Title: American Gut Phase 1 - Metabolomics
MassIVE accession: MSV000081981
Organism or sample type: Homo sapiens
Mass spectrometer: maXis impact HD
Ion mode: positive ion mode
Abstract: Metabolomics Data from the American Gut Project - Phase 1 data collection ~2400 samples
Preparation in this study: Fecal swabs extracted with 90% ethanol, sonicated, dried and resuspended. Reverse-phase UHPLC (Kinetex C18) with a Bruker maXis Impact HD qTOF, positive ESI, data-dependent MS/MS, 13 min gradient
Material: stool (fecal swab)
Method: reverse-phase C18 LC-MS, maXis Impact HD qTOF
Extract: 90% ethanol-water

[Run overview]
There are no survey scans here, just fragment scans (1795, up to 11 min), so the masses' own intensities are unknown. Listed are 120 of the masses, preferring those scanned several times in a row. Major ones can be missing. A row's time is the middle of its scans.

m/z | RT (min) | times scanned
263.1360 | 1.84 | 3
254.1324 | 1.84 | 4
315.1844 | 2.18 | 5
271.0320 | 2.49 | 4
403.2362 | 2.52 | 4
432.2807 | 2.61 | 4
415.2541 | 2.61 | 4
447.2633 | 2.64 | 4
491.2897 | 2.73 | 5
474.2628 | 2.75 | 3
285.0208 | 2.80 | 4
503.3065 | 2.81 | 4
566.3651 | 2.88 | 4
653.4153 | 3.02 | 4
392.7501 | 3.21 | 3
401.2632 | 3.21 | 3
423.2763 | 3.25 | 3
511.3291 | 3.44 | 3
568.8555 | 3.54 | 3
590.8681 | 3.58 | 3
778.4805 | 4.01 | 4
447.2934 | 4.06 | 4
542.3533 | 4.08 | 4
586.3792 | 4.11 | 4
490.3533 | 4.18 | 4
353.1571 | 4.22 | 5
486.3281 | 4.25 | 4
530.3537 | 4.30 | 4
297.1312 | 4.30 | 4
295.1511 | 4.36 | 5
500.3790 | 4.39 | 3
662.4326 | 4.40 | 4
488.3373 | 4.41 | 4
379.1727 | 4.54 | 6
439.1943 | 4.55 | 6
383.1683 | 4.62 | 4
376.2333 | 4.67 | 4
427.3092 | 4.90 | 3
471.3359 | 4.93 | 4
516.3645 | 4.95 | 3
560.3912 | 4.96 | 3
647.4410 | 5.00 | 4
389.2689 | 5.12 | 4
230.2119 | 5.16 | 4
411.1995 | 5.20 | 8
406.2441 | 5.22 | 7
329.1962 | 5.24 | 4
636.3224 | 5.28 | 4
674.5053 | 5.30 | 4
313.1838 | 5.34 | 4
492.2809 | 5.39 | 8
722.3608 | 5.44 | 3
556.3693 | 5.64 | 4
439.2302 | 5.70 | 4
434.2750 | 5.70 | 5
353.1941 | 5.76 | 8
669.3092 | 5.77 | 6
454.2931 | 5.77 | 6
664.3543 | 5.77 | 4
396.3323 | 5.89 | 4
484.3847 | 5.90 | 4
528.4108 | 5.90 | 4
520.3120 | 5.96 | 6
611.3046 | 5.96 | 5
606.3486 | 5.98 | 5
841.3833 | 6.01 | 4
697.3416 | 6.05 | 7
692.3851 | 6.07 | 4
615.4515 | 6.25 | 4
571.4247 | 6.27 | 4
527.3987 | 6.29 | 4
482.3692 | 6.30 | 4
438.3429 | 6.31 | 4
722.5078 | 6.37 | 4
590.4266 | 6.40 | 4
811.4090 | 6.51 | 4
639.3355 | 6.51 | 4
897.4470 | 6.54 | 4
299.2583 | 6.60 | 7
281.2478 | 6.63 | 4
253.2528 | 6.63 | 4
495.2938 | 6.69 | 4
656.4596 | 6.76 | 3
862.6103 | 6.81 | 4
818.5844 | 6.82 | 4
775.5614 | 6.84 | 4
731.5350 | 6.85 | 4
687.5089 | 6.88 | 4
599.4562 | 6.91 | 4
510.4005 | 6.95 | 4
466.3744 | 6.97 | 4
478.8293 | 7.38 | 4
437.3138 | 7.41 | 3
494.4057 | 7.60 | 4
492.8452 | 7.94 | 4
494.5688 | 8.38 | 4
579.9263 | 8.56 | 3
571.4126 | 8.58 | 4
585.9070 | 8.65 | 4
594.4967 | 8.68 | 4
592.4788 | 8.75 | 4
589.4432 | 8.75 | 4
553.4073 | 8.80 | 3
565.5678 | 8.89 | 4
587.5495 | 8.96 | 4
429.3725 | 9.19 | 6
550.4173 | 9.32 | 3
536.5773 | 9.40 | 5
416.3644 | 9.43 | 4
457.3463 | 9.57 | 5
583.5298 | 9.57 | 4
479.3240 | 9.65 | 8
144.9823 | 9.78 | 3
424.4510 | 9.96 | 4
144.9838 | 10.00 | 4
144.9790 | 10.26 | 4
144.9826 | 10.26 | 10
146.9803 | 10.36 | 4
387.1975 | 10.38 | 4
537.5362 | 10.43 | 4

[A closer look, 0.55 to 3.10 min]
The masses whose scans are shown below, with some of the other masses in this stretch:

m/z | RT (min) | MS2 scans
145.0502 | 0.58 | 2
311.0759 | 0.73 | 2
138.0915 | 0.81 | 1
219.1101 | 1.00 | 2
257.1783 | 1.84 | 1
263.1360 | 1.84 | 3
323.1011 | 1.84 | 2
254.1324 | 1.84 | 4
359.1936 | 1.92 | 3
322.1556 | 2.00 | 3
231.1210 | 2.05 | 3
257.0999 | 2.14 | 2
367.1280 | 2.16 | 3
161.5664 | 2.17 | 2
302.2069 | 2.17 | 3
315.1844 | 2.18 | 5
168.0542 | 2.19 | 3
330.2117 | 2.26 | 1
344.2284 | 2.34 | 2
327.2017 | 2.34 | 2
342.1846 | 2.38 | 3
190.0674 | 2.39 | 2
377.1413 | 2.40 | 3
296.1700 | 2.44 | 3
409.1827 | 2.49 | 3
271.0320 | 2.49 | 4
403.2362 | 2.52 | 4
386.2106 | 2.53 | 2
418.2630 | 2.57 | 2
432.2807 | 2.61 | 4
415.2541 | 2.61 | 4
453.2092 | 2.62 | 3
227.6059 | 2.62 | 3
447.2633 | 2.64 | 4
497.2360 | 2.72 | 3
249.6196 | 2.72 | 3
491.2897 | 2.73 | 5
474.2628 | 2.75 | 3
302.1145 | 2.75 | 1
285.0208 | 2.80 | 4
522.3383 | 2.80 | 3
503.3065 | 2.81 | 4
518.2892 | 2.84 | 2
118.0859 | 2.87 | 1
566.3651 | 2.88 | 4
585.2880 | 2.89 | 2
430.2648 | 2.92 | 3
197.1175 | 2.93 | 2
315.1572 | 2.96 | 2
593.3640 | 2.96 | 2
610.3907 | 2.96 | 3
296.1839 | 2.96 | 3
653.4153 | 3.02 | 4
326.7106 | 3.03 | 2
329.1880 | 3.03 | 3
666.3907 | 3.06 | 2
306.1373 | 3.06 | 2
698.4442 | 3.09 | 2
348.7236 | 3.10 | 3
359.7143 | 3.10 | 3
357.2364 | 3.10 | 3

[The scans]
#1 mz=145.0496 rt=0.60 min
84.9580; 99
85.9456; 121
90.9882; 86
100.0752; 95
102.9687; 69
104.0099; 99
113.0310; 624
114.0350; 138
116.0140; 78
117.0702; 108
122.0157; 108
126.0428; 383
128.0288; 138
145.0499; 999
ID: Best ion formula, uncertain: C6H9O4+. This spectrum alone may not be enough to confirm it.

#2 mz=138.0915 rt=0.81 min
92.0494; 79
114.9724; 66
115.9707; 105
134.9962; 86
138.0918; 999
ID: Likely formula C8H11NO ([M+H]+, ion C8H12NO+).

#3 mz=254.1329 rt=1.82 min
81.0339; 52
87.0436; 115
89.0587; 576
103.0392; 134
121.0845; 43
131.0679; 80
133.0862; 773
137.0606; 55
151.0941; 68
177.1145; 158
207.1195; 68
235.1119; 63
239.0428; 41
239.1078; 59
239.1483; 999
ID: Low-mass fragments fit 103.0392 C4H7O3+, 89.0587 C4H9O2+, 87.0436 C4H7O2+, 81.0339 C5H5O+. Often a marker: 89.0587 (polyethylene glycol unit); isomers are possible. No confident formula. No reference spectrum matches.

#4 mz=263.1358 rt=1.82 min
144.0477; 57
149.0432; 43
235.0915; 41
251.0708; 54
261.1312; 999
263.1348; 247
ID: Best ion formula, uncertain: C12H20N2NaO3+. This ion alone may not settle the call.

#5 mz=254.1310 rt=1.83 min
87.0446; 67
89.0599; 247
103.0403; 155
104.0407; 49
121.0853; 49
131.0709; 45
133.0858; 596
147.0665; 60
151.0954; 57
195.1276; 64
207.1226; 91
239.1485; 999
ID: No confident formula. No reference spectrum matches.

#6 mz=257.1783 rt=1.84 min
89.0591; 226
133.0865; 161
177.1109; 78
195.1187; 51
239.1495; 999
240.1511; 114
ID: [M+NH4]+ of C10H22O6; best candidate, uncertain: pentaethylene glycol, OCCOCCOCCOCCOCCO. The selected precursor is its M+1 isotope peak.

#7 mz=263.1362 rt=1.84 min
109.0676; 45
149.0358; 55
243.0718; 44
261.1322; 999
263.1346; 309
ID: Best ion formula, uncertain: C12H20N2NaO3+. This ion alone may not settle the call.

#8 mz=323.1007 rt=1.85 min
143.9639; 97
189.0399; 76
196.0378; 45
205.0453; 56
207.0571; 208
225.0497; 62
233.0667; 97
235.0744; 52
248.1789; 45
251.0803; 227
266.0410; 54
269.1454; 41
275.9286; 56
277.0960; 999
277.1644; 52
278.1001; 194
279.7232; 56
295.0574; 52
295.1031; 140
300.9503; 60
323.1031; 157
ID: Best ion formula, uncertain: C18H15N2O4+. This scan alone may not settle the call.
Annotated peaks:
- 235.0744 C16H11O2+ loss of C2H4N2O2
- 251.0803 C15H11N2O2+ loss of C3H4O2
- 277.0960 C17H13N2O2+ loss of CH2O2
- 323.1031 precursor

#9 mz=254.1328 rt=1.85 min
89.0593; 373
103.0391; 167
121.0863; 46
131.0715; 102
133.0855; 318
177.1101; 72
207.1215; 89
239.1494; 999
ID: Low-mass fragments fit 89.0593 C4H9O2+. Often a marker: 89.0593 (polyethylene glycol unit); isomers are possible. No confident formula. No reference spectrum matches.

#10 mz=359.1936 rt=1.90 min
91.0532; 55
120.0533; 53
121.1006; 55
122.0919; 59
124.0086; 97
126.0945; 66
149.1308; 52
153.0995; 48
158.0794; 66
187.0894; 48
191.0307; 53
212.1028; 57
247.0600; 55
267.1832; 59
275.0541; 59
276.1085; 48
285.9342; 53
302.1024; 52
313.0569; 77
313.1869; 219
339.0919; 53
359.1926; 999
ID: Precursor loses CH2O2 to 313.1869. Low-mass fragments fit 121.1006 C9H13+. No confident formula. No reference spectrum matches.

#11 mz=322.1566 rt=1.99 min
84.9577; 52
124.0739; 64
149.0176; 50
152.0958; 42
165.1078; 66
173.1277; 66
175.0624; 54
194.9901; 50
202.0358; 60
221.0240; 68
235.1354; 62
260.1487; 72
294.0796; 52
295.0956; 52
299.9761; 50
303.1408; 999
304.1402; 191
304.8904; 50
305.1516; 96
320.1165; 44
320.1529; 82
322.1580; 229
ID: Best ion formula, uncertain: C19H20N3O2+. This scan alone may not settle the call.

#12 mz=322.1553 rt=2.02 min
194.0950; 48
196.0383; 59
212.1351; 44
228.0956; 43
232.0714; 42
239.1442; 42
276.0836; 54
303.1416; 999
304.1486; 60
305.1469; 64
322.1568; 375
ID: Best ion formula, uncertain: C19H20N3O2+. This scan alone may not settle the call.

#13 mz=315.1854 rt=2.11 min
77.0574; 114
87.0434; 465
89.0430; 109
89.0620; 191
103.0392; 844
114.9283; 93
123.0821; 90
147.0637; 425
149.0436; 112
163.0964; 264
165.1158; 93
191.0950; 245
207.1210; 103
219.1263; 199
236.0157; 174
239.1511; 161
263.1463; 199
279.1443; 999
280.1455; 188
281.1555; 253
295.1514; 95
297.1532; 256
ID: Low-mass fragments fit 103.0392 C4H7O3+, 87.0434 C4H7O2+. No confident formula. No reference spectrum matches.

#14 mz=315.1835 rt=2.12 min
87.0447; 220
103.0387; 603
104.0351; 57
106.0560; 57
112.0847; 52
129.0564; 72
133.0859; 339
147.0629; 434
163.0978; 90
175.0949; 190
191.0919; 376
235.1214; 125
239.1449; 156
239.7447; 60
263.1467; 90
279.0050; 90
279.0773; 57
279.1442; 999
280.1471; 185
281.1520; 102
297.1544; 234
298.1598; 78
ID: Low-mass fragments fit 103.0387 C4H7O3+, 87.0447 C4H7O2+. No confident formula. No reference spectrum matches.

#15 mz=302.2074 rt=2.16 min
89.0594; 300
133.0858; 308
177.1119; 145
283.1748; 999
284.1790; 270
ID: Probably not a sample metabolite as such: magnesium adduct ion, MgC16H31O2Na+.

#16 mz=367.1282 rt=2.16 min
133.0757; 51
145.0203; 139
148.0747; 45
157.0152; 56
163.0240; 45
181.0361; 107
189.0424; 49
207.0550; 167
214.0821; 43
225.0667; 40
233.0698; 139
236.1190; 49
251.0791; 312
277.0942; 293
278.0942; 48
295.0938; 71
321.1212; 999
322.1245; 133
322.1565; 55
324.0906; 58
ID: Likely formula C18H17F3N2O3 ([M+H]+, ion C18H18F3N2O3+). This scan alone may not settle the call.
Chance of each structure for C18H17F3N2O3 [M+H]+:
- Ridogrel, O=C(O)CCCCON=C(c1cccnc1)c1cccc(C(F)(F)F)c1: 0.25
- something else: 0.75
Annotated peaks:
- 148.0747 C9H10NO+
- 207.0550 C10H8FN2O2+ loss of C8H10F2O
- 214.0821 C11H11F3N+ loss of C7H7NO3
- 233.0698 C15H9N2O+
- 251.0791 C13H10F3N2+ loss of C5H8O3
- 277.0942 C15H12F3N2+ loss of C3H6O3
- 295.0938 C16H14F3O2+ loss of C2H4N2O
- 321.1212 C17H16F3N2O+ loss of CH2O2

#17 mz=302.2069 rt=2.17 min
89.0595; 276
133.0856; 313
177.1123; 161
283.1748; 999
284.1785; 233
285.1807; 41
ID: Probably not a sample metabolite as such: magnesium adduct ion, MgC16H31O2Na+.

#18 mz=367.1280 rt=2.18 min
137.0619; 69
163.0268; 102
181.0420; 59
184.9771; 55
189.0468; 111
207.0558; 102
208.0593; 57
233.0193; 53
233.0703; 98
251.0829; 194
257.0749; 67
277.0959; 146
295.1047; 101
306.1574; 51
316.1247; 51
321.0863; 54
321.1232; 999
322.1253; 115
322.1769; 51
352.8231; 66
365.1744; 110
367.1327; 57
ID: Best ion formula, uncertain: C20H19N2O5+.
Annotated peaks:
- 163.0268 C8H5NO3+•
- 207.0558 C13H7N2O+ loss of C7H12O4
- 208.0593 C10H10NO4+ loss of C10H9NO
- 233.0703 C15H9N2O+ loss of C5H10O4
- 277.0959 C17H13N2O2+ loss of C3H6O3
- 321.0863 C18H13N2O4+ loss of C2H6O
- 321.1232 C19H17N2O3+ loss of CH2O2

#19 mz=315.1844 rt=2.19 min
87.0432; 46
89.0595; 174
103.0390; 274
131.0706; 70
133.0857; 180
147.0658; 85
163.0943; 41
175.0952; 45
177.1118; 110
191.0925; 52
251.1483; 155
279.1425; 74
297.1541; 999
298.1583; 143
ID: Probably not a sample metabolite as such: magnesium adduct ion, MgC15H31O3S+.

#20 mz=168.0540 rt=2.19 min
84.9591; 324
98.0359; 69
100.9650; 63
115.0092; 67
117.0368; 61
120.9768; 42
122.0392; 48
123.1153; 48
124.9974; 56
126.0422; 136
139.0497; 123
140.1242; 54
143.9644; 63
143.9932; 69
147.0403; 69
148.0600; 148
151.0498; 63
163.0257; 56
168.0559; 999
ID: Precursor loses C2H2O to 126.0422. Low-mass fragments fit 139.0497 C6H7N2O2+. No confident formula. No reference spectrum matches.

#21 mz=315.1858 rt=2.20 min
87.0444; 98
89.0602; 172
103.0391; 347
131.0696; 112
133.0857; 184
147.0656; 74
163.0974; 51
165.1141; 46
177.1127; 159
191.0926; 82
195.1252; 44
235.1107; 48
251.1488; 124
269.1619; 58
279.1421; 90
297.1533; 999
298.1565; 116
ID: Probably not a sample metabolite as such: magnesium adduct ion, MgC15H31O3S+.

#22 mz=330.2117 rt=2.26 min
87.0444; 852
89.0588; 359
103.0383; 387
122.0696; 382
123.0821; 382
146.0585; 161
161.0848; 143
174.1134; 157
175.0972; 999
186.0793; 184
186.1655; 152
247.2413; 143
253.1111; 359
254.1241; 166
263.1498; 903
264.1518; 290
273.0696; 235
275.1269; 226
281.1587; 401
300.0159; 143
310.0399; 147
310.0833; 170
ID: Low-mass fragments fit 103.0383 C4H7O3+, 89.0588 C4H9O2+, 87.0444 C4H7O2+. Often a marker: 89.0588 (polyethylene glycol unit); isomers are possible. No confident formula. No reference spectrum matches.

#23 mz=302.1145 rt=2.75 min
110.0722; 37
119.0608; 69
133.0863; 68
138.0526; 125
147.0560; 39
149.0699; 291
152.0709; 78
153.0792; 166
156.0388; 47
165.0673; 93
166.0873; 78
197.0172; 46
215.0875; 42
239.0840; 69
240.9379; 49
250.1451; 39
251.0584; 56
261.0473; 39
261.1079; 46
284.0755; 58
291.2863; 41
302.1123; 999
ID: Best ion formula, uncertain: C15H16N3O4+. This scan alone may not settle the call.

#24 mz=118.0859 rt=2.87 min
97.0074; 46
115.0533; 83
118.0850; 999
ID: Best ion formula, uncertain: C5H12NO2+. This scan alone may not settle the call.

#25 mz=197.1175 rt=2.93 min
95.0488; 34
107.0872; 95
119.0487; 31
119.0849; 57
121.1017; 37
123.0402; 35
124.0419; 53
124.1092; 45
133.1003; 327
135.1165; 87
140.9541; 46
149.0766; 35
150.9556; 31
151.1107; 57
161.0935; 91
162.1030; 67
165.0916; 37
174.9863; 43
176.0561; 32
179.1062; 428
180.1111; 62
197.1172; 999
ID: Likely formula C11H16O3 ([M+H]+, ion C11H17O3+).
Chance of each structure for C11H16O3 [M+H]+:
- Loliolide, CC1(C)CC(O)CC2(C)OC(=O)C=C12: 0.24
- CC1(CO)CCCC2(C)OC(=O)C=C12 (in silico): 0.04
- something else: 0.72
Annotated peaks:
- 95.0488 C6H7O+ loss of C5H10O2
- 119.0487 C8H7O+
- 119.0849 C9H11+ loss of C2H6O3
- 121.1017 C9H13+ loss of C2H4O3
- 135.1165 C10H15+ loss of CH2O3
- 151.1107 C10H15O+ loss of CH2O2
- 162.1030 C11H14O+•
- 165.0916 C10H13O2+ loss of CH4O
- 179.1062 C11H15O2+ loss of H2O
- 197.1172 precursor

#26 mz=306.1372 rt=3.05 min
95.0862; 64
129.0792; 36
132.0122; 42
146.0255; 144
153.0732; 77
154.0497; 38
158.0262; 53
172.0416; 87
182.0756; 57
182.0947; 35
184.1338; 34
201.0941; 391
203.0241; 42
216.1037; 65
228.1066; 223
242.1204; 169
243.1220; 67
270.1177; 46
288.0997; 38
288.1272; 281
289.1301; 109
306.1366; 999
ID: Precursor loses H2O to 288.1272, CH2O2 + H2O to 242.1204. Low-mass fragments fit 95.0862 C7H11+. No confident formula. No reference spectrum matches.

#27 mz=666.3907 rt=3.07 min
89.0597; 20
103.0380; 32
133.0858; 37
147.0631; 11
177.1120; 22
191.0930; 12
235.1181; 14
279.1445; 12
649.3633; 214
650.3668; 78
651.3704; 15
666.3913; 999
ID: Best ion formula, uncertain: C28H60NO16+.
Annotated peaks:
- 89.0597 C4H9O2+
- 103.0380 C4H7O3+
- 177.1120 C8H17O4+
- 235.1181 C10H19O6+
- 279.1445 C12H23O7+
- 649.3633 C28H57O16+ loss of NH3
- 666.3913 precursor

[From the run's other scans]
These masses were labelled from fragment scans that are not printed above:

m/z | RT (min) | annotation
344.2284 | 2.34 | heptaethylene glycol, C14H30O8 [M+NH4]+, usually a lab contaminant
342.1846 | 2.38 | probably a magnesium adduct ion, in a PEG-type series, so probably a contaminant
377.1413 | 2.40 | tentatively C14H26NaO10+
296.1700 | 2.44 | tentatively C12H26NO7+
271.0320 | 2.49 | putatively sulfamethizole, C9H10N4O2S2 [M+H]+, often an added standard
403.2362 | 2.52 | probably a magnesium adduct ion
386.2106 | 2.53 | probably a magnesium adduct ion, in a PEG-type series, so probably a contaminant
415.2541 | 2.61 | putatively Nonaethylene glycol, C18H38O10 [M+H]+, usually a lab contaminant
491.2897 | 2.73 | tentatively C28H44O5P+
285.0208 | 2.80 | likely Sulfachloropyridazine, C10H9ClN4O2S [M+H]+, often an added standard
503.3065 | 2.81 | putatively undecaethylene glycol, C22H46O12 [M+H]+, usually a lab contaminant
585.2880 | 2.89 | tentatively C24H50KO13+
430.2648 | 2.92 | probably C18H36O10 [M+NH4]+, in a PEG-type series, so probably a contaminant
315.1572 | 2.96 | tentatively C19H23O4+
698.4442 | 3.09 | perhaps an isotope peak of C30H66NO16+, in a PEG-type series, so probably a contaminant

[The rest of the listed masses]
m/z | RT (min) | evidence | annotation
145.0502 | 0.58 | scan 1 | tentatively C6H9O4+
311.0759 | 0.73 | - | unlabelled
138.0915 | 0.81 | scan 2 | probably C8H11NO [M+H]+
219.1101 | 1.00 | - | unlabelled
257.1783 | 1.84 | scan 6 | perhaps an isotope peak of C10H26NO6+
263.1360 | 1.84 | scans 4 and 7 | tentatively C12H20N2NaO3+
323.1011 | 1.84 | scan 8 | tentatively C18H15N2O4+
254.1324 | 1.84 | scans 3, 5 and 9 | unlabelled
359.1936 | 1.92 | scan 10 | unlabelled
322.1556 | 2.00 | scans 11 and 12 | tentatively C19H20N3O2+
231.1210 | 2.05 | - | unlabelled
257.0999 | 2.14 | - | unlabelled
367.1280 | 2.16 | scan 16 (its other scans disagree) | probably C18H17F3N2O3 [M+H]+
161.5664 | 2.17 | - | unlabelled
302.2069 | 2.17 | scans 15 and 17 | probably a magnesium adduct ion
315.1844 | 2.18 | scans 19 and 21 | probably a magnesium adduct ion
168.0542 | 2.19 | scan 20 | unlabelled
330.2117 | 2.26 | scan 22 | unlabelled
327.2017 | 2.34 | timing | probably [M+H]+ of the molecule that gives 344.2284 (heptaethylene glycol), usually a lab contaminant
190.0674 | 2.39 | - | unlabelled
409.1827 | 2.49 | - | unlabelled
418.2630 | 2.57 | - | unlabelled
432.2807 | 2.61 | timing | probably [M+NH4]+ of the molecule that gives 415.2541 (putatively Nonaethylene glycol), usually a lab contaminant
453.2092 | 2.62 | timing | probably [M+K]+ of the molecule that gives 415.2541 (putatively Nonaethylene glycol), usually a lab contaminant
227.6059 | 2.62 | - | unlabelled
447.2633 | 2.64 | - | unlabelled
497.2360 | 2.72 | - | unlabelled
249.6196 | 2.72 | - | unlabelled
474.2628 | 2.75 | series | probably a PEG-type polymer or detergent, one of a series 44.026 Da apart in neutral mass
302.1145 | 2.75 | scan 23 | tentatively C15H16N3O4+
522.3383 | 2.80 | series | probably a PEG-type polymer or detergent, one of a series 44.026 Da apart in neutral mass
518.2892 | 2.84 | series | probably a PEG-type polymer or detergent, one of a series 44.026 Da apart in neutral mass
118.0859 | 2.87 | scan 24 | tentatively C5H12NO2+
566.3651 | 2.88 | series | probably a PEG-type polymer or detergent, one of a series 44.026 Da apart in neutral mass
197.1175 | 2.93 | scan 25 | probably C11H16O3 [M+H]+
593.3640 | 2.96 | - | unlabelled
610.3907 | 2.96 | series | probably a PEG-type polymer or detergent, one of a series 44.026 Da apart in neutral mass
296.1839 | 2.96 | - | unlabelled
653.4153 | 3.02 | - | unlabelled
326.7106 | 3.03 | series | probably a PEG-type polymer or detergent, one of a series 44.026 Da apart in neutral mass
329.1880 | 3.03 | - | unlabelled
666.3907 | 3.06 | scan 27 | tentatively C28H60NO16+
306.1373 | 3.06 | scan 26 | unlabelled
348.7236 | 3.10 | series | probably a PEG-type polymer or detergent, one of a series 44.026 Da apart in neutral mass
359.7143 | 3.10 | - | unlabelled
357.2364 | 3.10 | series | probably a PEG-type polymer or detergent, one of a series 44.026 Da apart in neutral mass

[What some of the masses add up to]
- At 2.34 min, 2 masses probably come from one molecule, heptaethylene glycol (C14H30O8), usually a lab contaminant: 344.2284 [M+NH4]+ and 327.2017 [M+H]+.
- At 2.61 min, 3 masses probably come from one molecule, putatively Nonaethylene glycol (C18H38O10), usually a lab contaminant: 415.2541 [M+H]+, 432.2807 [M+NH4]+ and 453.2092 [M+K]+.